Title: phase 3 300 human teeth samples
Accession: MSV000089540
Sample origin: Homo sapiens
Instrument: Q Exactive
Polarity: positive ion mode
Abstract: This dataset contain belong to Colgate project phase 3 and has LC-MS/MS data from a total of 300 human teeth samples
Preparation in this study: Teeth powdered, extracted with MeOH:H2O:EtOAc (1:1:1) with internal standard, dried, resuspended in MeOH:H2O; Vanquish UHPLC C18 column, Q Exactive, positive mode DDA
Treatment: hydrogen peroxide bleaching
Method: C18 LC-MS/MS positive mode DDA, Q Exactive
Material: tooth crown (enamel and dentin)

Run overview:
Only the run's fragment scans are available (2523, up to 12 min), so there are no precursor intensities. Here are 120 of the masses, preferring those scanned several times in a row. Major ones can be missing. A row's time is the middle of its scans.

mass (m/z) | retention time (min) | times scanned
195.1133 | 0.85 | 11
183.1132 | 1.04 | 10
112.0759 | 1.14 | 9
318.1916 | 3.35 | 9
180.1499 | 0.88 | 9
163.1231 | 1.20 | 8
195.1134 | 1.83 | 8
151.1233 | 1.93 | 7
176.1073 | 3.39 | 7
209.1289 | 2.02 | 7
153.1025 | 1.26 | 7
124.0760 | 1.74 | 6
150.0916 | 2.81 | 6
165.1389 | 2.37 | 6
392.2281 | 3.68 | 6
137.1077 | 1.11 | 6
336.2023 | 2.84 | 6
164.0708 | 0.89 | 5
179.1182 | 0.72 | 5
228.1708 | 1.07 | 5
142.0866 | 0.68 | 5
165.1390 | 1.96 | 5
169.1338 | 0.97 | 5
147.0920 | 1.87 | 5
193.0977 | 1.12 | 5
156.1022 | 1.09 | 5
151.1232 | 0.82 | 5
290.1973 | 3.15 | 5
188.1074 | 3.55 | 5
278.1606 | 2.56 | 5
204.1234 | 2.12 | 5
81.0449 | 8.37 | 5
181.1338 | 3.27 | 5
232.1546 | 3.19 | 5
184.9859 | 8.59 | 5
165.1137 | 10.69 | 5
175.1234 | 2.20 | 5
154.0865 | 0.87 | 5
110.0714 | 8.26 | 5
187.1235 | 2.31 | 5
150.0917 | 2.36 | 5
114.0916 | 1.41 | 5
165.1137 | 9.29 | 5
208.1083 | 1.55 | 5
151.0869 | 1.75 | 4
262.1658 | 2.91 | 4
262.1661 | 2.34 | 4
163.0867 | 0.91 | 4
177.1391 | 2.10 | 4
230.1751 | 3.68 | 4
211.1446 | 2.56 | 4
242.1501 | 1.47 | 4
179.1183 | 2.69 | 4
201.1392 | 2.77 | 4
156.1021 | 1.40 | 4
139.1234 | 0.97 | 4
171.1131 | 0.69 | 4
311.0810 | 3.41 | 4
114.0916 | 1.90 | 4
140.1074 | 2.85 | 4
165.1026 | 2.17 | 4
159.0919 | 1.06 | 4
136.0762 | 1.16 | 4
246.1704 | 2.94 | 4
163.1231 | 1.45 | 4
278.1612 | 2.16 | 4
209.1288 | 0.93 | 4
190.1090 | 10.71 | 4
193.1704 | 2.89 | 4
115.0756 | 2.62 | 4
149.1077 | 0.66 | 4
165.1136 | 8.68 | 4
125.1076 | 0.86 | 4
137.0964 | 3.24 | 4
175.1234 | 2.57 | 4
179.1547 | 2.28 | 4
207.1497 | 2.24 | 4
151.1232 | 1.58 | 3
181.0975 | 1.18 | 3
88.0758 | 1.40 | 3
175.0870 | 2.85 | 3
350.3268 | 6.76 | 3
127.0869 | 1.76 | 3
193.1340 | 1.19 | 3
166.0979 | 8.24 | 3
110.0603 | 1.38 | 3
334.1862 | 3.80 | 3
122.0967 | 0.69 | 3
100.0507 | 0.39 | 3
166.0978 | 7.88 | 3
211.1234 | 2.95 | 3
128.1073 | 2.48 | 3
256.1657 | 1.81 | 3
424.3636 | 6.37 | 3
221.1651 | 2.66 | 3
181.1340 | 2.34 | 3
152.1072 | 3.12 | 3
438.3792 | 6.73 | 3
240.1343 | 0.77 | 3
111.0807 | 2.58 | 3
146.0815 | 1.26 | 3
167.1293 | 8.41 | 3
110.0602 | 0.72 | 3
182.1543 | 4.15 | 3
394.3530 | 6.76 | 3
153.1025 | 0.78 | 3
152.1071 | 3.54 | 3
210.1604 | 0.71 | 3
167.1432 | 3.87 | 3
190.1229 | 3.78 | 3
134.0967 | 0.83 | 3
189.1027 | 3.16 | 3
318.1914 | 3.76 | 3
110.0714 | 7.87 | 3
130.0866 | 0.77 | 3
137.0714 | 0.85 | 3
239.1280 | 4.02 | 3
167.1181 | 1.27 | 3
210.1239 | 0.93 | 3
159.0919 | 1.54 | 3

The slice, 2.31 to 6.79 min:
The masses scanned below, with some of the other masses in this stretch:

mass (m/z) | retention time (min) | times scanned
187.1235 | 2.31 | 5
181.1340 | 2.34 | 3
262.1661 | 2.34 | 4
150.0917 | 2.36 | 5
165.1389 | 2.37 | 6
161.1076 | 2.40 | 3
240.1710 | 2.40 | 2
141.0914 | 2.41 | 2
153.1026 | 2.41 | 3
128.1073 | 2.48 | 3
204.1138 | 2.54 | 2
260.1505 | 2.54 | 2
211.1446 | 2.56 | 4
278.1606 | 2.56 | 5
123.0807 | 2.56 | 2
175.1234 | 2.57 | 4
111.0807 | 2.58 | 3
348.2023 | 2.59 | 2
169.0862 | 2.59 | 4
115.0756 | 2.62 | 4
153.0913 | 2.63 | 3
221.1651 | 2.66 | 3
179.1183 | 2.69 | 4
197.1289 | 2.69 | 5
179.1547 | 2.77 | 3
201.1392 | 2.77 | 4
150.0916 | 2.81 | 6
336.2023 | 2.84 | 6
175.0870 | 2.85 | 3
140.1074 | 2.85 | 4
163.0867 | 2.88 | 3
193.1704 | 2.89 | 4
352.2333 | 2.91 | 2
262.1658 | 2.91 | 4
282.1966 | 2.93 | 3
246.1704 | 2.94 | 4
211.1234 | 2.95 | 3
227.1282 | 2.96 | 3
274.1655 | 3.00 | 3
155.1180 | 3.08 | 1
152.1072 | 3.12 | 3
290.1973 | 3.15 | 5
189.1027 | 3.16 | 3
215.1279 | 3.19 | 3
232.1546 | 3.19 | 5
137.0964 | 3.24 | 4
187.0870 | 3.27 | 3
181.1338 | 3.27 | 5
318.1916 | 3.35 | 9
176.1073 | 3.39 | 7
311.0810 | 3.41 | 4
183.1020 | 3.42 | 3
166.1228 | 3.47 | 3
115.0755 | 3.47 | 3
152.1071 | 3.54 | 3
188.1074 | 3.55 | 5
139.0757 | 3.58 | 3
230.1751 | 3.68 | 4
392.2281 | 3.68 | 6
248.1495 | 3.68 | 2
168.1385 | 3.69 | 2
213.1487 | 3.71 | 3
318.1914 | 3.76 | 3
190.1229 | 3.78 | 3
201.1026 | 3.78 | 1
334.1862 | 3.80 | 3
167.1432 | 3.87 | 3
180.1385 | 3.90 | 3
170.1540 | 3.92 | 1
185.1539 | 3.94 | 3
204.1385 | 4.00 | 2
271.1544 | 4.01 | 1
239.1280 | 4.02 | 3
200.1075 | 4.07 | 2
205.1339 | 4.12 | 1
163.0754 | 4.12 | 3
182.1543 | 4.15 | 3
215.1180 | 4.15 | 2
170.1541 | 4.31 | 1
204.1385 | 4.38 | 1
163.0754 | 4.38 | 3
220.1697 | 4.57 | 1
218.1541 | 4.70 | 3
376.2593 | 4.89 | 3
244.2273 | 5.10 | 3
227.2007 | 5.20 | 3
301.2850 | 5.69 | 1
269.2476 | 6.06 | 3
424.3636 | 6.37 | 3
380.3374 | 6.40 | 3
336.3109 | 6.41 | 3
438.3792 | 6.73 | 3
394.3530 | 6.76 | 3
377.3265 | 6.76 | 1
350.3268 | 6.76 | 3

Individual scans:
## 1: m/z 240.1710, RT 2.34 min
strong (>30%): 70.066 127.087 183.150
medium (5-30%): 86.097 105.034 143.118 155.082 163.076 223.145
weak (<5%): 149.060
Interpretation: Composition C12H22N3O2+; not identified further. (p = 0.99). Class: Carboxylic acids and derivatives.
Peak assignments:
  m/z 223.145 C12H19N2O2+
  m/z 183.150 C10H19N2O+
  m/z 155.082 C7H11N2O2+
  m/z 143.118 C7H15N2O+
  m/z 127.087 C6H11N2O+
  m/z 105.034 C7H5O+
  m/z 86.097 C5H12N+
  m/z 70.066 C4H8N+

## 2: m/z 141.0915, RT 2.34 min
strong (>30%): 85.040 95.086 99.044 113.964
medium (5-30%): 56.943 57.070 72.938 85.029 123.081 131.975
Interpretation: Neutral losses: H2O to 123.081, C3H6 to 99.044, CH2O2 to 95.086, C4H8 to 85.029. Low-mass fragments fit 123.081 C8H11O+, 99.044 C5H7O2+, 95.086 C7H11+, 85.040 C3H5N2O+, 85.029 C4H5O2+, 57.070 C4H9+.

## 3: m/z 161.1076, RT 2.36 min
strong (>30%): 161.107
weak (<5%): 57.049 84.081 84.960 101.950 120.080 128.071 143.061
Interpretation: Ion formula probably C10H13N2+.

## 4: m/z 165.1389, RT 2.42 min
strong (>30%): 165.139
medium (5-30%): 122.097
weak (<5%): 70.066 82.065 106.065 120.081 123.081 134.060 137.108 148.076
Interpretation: Ion formula probably C10H17N2+. (p = 0.82).
Peak assignments:
  m/z 165.139 C10H17N2+ (precursor)
  m/z 137.108 C8H13N2+
  m/z 122.097 C8H12N+
  m/z 120.081 C8H10N+
  m/z 106.065 C7H8N+
  m/z 82.065 C5H8N+
  m/z 70.066 C4H8N+
Chance of each structure for C10H16N2 [M+H]+:
  11% C1=C(C2=NCCCC2)CCCN1
  89% not listed

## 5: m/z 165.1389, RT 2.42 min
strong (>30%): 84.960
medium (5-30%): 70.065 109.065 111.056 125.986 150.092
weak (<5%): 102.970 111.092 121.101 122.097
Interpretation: Ion formula probably C10H17N2+. This scan alone may not settle the call. Much of the strong signal is not assigned to this ion.

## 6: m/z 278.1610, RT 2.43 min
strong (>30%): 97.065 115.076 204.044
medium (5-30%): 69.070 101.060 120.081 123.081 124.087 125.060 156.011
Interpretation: Composition C12H24NO6+; not identified further. This scan alone may not settle the call. (p = 0.92).
Peak assignments:
  m/z 125.060 C7H9O2+
  m/z 123.081 C8H11O+
  m/z 115.076 C6H11O2+
  m/z 101.060 C5H9O2+
  m/z 97.065 C6H9O+
  m/z 69.070 C5H9+

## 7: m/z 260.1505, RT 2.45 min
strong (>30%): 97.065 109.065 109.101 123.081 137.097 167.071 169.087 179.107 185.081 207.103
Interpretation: Neutral losses: C3H9NO2 to 169.087. Low-mass fragments fit 169.087 C9H13O3+, 137.097 C9H13O+, 123.081 C8H11O+, 109.101 C8H13+, 109.065 C7H9O+, 97.065 C6H9O+. Tentative formulas, best first: C12H22NO5+ 0.32.

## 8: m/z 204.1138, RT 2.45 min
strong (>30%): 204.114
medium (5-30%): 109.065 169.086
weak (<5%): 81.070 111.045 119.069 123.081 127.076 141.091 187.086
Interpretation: Ion formula probably C11H14N3O+. This scan alone may not settle the call. (p = 0.86).
Peak assignments:
  m/z 204.114 C11H14N3O+ (precursor)
  m/z 123.081 C8H11O+
  m/z 109.065 C7H9O+
  m/z 81.070 C6H9+

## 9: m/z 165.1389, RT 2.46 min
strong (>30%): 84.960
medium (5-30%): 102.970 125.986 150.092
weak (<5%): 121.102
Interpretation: Ion formula probably C10H17N2+. This scan alone may not settle the call. Much of the strong signal is not assigned to this ion.

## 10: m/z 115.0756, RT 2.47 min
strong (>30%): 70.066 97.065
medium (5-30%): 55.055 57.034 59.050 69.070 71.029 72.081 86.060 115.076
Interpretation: Neutral losses: H2O to 97.065, CH2O2 to 69.070, C2H4O2 to 55.055. Low-mass fragments fit 97.065 C6H9O+, 86.060 C4H8NO+, 70.066 C4H8N+, 69.070 C5H9+, 59.050 C3H7O+, 57.034 C3H5O+, 55.055 C4H7+. Commonly read as 70.066 (proline immonium), though other structures fit.

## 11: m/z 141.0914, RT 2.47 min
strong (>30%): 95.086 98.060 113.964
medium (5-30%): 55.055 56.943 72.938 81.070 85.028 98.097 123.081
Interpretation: Ion C8H13O2+, likely [M+H]+ of C8H12O2; structure open.

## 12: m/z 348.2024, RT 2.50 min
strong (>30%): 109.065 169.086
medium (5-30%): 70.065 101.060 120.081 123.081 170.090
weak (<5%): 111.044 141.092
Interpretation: Ion C16H30NO7+, likely [M+NH4]+ of C16H26O7; structure open. (p = 0.80).
Peak assignments:
  m/z 169.086 C9H13O3+
  m/z 141.092 C8H13O2+
  m/z 123.081 C8H11O+
  m/z 111.044 C6H7O2+
  m/z 109.065 C7H9O+
  m/z 101.060 C5H9O2+

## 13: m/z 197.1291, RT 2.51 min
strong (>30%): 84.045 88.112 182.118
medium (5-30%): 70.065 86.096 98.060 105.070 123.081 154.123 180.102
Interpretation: Ion formula probably C10H17N2O2+. (p = 0.88).
Peak assignments:
  m/z 180.102 C10H14NO2+
  m/z 154.123 C9H16NO+
  m/z 123.081 C8H11O+
  m/z 105.070 C8H9+
  m/z 98.060 C5H8NO+
  m/z 88.112 C5H14N+
  m/z 86.096 C5H12N+
  m/z 84.045 C4H6NO+
  m/z 70.065 C4H8N+

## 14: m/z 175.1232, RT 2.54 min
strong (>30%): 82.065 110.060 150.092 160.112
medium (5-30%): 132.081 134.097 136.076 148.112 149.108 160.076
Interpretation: Ion formula probably C11H15N2+. (p = 0.80).
Peak assignments:
  m/z 149.108 C9H13N2+
  m/z 148.112 C10H14N+
  m/z 134.097 C9H12N+
  m/z 132.081 C9H10N+
  m/z 82.065 C5H8N+

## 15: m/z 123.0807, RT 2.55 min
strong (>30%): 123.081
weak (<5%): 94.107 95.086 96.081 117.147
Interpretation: Ion C8H11O+, likely [M+H]+ of C8H10O; structure open.

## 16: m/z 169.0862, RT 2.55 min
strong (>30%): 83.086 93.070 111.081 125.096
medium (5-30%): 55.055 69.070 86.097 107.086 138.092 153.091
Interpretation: Neutral losses: CO2 to 125.096, C3H2O3 to 83.086. Low-mass fragments fit 125.096 C8H13O+, 111.081 C7H11O+, 107.086 C8H11+, 93.070 C7H9+, 83.086 C6H11+, 69.070 C5H9+, 55.055 C4H7+.

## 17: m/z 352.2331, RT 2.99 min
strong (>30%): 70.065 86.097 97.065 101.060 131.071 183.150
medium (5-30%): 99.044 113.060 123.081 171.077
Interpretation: Ion formula probably C16H34NO7+. (p = 0.72).
Peak assignments:
  m/z 131.071 C6H11O3+
  m/z 123.081 C8H11O+
  m/z 113.060 C6H9O2+
  m/z 101.060 C5H9O2+
  m/z 99.044 C5H7O2+
  m/z 97.065 C6H9O+

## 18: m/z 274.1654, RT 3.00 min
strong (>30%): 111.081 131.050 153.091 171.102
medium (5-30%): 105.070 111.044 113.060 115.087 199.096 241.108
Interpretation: Ion C13H24NO5+, likely [M+NH4]+ of C13H20O5; structure open. (p = 0.90).
Peak assignments:
  m/z 199.096 C10H15O4+
  m/z 171.102 C9H15O3+
  m/z 153.091 C9H13O2+
  m/z 131.050 C9H7O+
  m/z 113.060 C6H9O2+
  m/z 111.081 C7H11O+
  m/z 111.044 C6H7O2+
  m/z 105.070 C8H9+

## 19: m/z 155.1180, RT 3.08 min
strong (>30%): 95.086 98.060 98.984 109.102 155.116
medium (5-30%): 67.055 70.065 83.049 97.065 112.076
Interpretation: Composition C8H15N2O+; not identified further. (p = 1.00).
Peak assignments:
  m/z 112.076 C6H10NO+
  m/z 98.060 C5H8NO+
  m/z 97.065 C6H9O+
  m/z 95.086 C7H11+
  m/z 83.049 C5H7O+
  m/z 70.065 C4H8N+
  m/z 67.055 C5H7+

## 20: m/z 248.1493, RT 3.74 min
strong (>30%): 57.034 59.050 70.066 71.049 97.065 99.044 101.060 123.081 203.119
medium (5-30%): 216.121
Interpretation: Composition C11H22NO5+; not identified further. (p = 1.00).
Peak assignments:
  m/z 123.081 C8H11O+
  m/z 101.060 C5H9O2+
  m/z 99.044 C5H7O2+
  m/z 97.065 C6H9O+
  m/z 71.049 C4H7O+
  m/z 59.050 C3H7O+
  m/z 57.034 C3H5O+

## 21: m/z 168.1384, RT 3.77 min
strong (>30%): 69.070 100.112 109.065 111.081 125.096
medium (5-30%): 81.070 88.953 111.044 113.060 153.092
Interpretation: Composition C10H18NO+; not identified further. (p = 1.00).
Peak assignments:
  m/z 125.096 C8H13O+
  m/z 111.081 C7H11O+
  m/z 109.065 C7H9O+
  m/z 100.112 C6H14N+
  m/z 81.070 C6H9+
  m/z 69.070 C5H9+

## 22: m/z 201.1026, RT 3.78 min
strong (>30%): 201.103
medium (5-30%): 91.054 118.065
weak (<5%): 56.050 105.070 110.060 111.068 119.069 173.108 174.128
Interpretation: Ion C12H13N2O+, likely [M+H]+ of C12H12N2O; structure open. (p = 0.89).
Peak assignments:
  m/z 201.103 C12H13N2O+ (precursor)
  m/z 173.108 C11H13N2+
  m/z 118.065 C8H8N+
  m/z 110.060 C6H8NO+
  m/z 105.070 C8H9+
  m/z 91.054 C7H7+
  m/z 56.050 C3H6N+
Chance of each structure for C12H12N2O [M+H]+:
  38% 4-benzylidene-2-ethyl-1H-imidazol-5-one, CCC1=NC(=Cc2ccccc2)C(=O)N1
  62% not listed

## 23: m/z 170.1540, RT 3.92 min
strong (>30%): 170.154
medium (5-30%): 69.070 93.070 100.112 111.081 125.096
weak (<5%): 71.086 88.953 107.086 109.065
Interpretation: Ion C10H20NO+, likely [M+H]+ of C10H19NO; structure open. (p = 0.90).
Peak assignments:
  m/z 170.154 C10H20NO+ (precursor)
  m/z 125.096 C8H13O+
  m/z 111.081 C7H11O+
  m/z 107.086 C8H11+
  m/z 100.112 C6H14N+
  m/z 93.070 C7H9+
  m/z 71.086 C5H11+
  m/z 69.070 C5H9+

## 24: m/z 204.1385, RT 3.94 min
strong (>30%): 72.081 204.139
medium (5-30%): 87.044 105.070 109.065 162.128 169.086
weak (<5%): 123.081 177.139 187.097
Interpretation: Composition C13H18NO+; not identified further. (p = 0.99).
Peak assignments:
  m/z 204.139 C13H18NO+ (precursor)
  m/z 162.128 C11H16N+
  m/z 123.081 C8H11O+
  m/z 109.065 C7H9O+
  m/z 105.070 C8H9+
  m/z 72.081 C4H10N+

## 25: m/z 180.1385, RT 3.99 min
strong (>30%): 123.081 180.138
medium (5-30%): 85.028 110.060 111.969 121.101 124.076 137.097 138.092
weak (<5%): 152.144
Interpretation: Composition C11H18NO+; not identified further. (p = 1.00).
Peak assignments:
  m/z 180.138 C11H18NO+ (precursor)
  m/z 152.144 C10H18N+
  m/z 138.092 C8H12NO+
  m/z 137.097 C9H13O+
  m/z 124.076 C7H10NO+
  m/z 123.081 C8H11O+
  m/z 121.101 C9H13+
  m/z 110.060 C6H8NO+

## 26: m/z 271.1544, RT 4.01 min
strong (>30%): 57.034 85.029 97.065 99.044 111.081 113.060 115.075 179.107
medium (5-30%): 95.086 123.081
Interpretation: Composition C14H23O5+; not identified further. (p = 0.91).
Peak assignments:
  m/z 179.107 C11H15O2+
  m/z 123.081 C8H11O+
  m/z 115.075 C6H11O2+
  m/z 113.060 C6H9O2+
  m/z 111.081 C7H11O+
  m/z 99.044 C5H7O2+
  m/z 97.065 C6H9O+
  m/z 95.086 C7H11+
  m/z 85.029 C4H5O2+
  m/z 57.034 C3H5O+

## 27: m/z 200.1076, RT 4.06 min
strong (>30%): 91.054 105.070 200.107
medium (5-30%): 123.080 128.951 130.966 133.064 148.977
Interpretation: Composition C13H14NO+; not identified further. (p = 0.98).
Peak assignments:
  m/z 200.107 C13H14NO+ (precursor)
  m/z 133.064 C9H9O+
  m/z 123.080 C8H11O+
  m/z 105.070 C8H9+
  m/z 91.054 C7H7+

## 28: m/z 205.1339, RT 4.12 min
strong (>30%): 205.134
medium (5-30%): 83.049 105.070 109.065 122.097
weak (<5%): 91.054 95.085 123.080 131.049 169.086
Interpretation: Ion C12H17N2O+, likely [M+H]+ of C12H16N2O; structure open. (p = 0.76).
Peak assignments:
  m/z 205.134 C12H17N2O+ (precursor)
  m/z 131.049 C9H7O+
  m/z 123.080 C8H11O+
  m/z 122.097 C8H12N+
  m/z 109.065 C7H9O+
  m/z 105.070 C8H9+
  m/z 95.085 C7H11+
  m/z 91.054 C7H7+
  m/z 83.049 C5H7O+

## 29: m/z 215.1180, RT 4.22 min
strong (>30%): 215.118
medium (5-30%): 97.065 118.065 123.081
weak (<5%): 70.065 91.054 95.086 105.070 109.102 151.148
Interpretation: Ion C13H15N2O+, likely [M+H]+ of C13H14N2O; structure open. (p = 0.95).
Peak assignments:
  m/z 215.118 C13H15N2O+ (precursor)
  m/z 123.081 C8H11O+
  m/z 118.065 C8H8N+
  m/z 105.070 C8H9+
  m/z 97.065 C6H9O+
  m/z 95.086 C7H11+
  m/z 91.054 C7H7+
  m/z 70.065 C4H8N+
Chance of each structure for C13H14N2O [M+H]+:
  17% 4-benzylidene-2-propan-2-yl-1H-imidazol-5-one, CC(C)C1=NC(=Cc2ccccc2)C(=O)N1
  6% 4-benzylidene-2-propyl-1H-imidazol-5-one, CCCC1=NC(=Cc2ccccc2)C(=O)N1
  77% not listed

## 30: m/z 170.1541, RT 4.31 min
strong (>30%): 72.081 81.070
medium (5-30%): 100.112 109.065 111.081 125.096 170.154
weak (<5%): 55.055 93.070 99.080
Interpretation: Composition C10H20NO+; not identified further. (p = 1.00).
Peak assignments:
  m/z 170.154 C10H20NO+ (precursor)
  m/z 125.096 C8H13O+
  m/z 111.081 C7H11O+
  m/z 100.112 C6H14N+
  m/z 99.080 C6H11O+
  m/z 93.070 C7H9+
  m/z 81.070 C6H9+
  m/z 72.081 C4H10N+
  m/z 55.055 C4H7+

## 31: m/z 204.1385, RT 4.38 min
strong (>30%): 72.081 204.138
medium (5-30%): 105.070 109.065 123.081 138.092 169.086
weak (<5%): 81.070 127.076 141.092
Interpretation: Composition C13H18NO+; not identified further. (p = 1.00).
Peak assignments:
  m/z 204.138 C13H18NO+ (precursor)
  m/z 138.092 C8H12NO+
  m/z 123.081 C8H11O+
  m/z 109.065 C7H9O+
  m/z 105.070 C8H9+
  m/z 81.070 C6H9+
  m/z 72.081 C4H10N+

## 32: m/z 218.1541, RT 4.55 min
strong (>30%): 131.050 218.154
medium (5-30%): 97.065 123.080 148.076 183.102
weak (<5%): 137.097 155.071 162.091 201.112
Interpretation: Ion C14H20NO+, likely [M+H]+ of C14H19NO; structure open. (p = 0.97). Class: Cinnamic acids and derivatives.
Peak assignments:
  m/z 218.154 C14H20NO+ (precursor)
  m/z 162.091 C10H12NO+
  m/z 148.076 C9H10NO+
  m/z 137.097 C9H13O+
  m/z 131.050 C9H7O+
  m/z 123.080 C8H11O+
  m/z 97.065 C6H9O+
Chance of each structure for C14H19NO [M+H]+:
  17% N-(2-methylbutyl)-3-phenylprop-2-enamide, CCC(C)CNC(=O)C=Cc1ccccc1
  12% N-pentyl-3-phenylprop-2-enamide, CCCCCNC(=O)C=Cc1ccccc1
  6% N-(3-methylbutyl)-3-phenylprop-2-enamide, CC(C)CCNC(=O)C=Cc1ccccc1
  65% not listed

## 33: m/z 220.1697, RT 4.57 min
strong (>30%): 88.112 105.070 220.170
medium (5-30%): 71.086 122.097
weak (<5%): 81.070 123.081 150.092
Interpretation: Ion C14H22NO+, likely [M+H]+ of C14H21NO; structure open. (p = 0.99).
Peak assignments:
  m/z 220.170 C14H22NO+ (precursor)
  m/z 150.092 C9H12NO+
  m/z 123.081 C8H11O+
  m/z 122.097 C8H12N+
  m/z 105.070 C8H9+
  m/z 88.112 C5H14N+
  m/z 81.070 C6H9+
  m/z 71.086 C5H11+

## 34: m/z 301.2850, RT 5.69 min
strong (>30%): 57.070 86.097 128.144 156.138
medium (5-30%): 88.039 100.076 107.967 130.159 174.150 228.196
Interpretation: Ion C17H37N2O2+, likely [M+H]+ of C17H36N2O2; structure open. (p = 0.91).
Peak assignments:
  m/z 228.196 C13H26NO2+
  m/z 174.150 C9H20NO2+
  m/z 156.138 C9H18NO+
  m/z 130.159 C8H20N+
  m/z 128.144 C8H18N+
  m/z 100.076 C5H10NO+
  m/z 88.039 C3H6NO2+
  m/z 86.097 C5H12N+
  m/z 57.070 C4H9+

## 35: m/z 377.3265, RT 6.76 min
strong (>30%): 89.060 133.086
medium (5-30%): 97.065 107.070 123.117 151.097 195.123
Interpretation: Ion C21H45O5+, likely [M+H]+ of C21H44O5; structure open. (p = 0.95). Class: Organooxygen compounds.
Peak assignments:
  m/z 195.123 C8H19O5+
  m/z 151.097 C6H15O4+
  m/z 123.117 C9H15+
  m/z 107.070 C4H11O3+
  m/z 97.065 C6H9O+
Chance of each structure for C21H44O5 [M+H]+:
  46% 2-[2-[2-(2-tridecoxyethoxy)ethoxy]ethoxy]ethanol, CCCCCCCCCCCCCOCCOCCOCCOCCO
  3% 2-[2-[2-[2-(11-methyldodecoxy)ethoxy]ethoxy]ethoxy]ethanol, CC(C)CCCCCCCCCCOCCOCCOCCOCCO
  51% not listed

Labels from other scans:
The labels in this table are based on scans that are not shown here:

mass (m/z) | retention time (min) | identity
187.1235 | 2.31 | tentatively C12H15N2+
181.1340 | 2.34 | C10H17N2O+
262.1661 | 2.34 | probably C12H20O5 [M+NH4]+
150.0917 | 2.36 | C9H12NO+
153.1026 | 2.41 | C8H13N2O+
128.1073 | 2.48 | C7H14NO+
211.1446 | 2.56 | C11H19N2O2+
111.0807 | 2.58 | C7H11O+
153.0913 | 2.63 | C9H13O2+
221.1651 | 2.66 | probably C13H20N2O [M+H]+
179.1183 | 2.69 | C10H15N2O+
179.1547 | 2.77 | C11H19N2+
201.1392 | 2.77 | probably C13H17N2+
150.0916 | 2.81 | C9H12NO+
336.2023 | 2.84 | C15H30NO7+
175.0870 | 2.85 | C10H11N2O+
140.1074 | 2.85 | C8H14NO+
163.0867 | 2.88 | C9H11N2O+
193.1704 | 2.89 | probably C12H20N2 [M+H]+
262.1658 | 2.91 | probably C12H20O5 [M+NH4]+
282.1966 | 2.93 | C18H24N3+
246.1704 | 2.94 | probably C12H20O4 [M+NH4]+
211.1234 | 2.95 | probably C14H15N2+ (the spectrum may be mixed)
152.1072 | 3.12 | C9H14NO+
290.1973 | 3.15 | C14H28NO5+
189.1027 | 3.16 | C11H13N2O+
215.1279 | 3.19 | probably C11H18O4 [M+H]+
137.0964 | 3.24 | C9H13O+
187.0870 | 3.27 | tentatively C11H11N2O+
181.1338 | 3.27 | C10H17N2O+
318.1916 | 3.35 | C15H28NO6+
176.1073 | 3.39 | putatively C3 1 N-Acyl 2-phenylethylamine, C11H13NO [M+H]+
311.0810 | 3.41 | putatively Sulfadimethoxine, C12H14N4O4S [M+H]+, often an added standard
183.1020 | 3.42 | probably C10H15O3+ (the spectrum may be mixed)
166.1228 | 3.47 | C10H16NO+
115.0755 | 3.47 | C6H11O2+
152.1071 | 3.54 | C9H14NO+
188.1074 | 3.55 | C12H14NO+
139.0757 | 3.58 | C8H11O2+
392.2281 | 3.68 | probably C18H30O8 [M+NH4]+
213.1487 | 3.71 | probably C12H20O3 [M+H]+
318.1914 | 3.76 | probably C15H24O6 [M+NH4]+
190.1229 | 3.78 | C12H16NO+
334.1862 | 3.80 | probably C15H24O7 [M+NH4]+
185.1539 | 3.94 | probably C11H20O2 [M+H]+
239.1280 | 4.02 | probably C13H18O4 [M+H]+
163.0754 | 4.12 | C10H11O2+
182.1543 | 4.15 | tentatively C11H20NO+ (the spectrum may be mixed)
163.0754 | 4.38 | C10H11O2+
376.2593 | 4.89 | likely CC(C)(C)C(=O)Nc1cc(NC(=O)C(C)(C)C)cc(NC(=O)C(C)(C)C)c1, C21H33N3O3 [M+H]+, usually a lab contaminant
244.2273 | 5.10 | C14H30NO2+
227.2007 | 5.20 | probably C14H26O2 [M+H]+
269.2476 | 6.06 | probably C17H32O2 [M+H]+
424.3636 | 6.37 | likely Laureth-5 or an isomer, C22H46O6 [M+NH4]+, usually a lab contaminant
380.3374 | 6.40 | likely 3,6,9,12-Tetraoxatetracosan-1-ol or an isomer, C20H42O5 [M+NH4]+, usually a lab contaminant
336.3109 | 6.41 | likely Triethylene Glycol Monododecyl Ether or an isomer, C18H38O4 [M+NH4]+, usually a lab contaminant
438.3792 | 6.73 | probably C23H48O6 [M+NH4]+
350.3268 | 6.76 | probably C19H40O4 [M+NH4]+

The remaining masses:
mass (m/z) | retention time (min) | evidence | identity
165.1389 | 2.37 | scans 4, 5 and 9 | tentatively C10H17N2+
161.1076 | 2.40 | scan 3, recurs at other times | tentatively C10H13N2+ (perhaps background, or a peak's tail)
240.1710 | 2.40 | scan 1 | C12H22N3O2+
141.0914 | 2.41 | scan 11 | probably C8H12O2 [M+H]+
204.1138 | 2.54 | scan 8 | tentatively C11H14N3O+
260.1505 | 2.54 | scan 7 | unknown
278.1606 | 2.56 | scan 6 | probably C12H24NO6+
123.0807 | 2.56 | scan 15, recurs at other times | probably C8H10O [M+H]+ (perhaps background, or a peak's tail)
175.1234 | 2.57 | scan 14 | tentatively C11H15N2+
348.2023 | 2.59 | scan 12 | probably C16H26O7 [M+NH4]+
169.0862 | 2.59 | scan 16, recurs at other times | unknown (perhaps background, or a peak's tail)
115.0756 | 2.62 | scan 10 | unknown
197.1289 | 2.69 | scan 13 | tentatively C10H17N2O2+
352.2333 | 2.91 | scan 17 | tentatively C16H34NO7+
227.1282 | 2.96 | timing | probably [M+H-H2O]+ of the molecule that gives 262.1658 (C12H20O5)
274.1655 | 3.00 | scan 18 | probably C13H20O5 [M+NH4]+
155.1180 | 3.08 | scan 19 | C8H15N2O+
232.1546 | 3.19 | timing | probably [M+NH4]+ of the molecule that gives 215.1279 (C11H18O4)
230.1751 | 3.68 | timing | probably [M+NH4]+ of the molecule that gives 213.1487 (C12H20O3)
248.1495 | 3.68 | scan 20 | C11H22NO5+
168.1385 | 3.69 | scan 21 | C10H18NO+
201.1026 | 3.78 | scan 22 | probably C12H12N2O [M+H]+
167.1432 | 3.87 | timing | probably [M+H-H2O]+ of the molecule that gives 185.1539 (C11H20O2)
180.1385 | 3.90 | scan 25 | C11H18NO+
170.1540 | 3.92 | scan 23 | probably C10H19NO [M+H]+
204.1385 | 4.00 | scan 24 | C13H18NO+
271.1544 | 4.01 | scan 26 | C14H23O5+
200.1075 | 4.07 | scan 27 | C13H14NO+
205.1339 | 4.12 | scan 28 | probably C12H16N2O [M+H]+
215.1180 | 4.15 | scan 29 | probably C13H14N2O [M+H]+
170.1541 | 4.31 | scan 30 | C10H20NO+
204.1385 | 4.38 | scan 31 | C13H18NO+
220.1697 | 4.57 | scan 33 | probably C14H21NO [M+H]+
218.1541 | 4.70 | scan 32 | probably C14H19NO [M+H]+
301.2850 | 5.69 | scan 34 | probably C17H36N2O2 [M+H]+
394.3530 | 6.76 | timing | probably [M+NH4]+ of the molecule that gives 377.3265 (C21H44O5)
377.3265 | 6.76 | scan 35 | probably C21H44O5 [M+H]+

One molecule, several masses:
- At 2.91 min, 2 masses probably come from one molecule, C12H20O5: 262.1658 [M+NH4]+ and 227.1282 [M+H-H2O]+.
- At 3.19 min, 2 masses probably come from one molecule, C11H18O4: 215.1279 [M+H]+ and 232.1546 [M+NH4]+.
- At 3.71 min, 2 masses probably come from one molecule, C12H20O3: 213.1487 [M+H]+ and 230.1751 [M+NH4]+.
- At 3.94 min, 2 masses probably come from one molecule, C11H20O2: 185.1539 [M+H]+ and 167.1432 [M+H-H2O]+.
- At 6.76 min, 2 masses probably come from one molecule, C21H44O5: 377.3265 [M+H]+ and 394.3530 [M+NH4]+.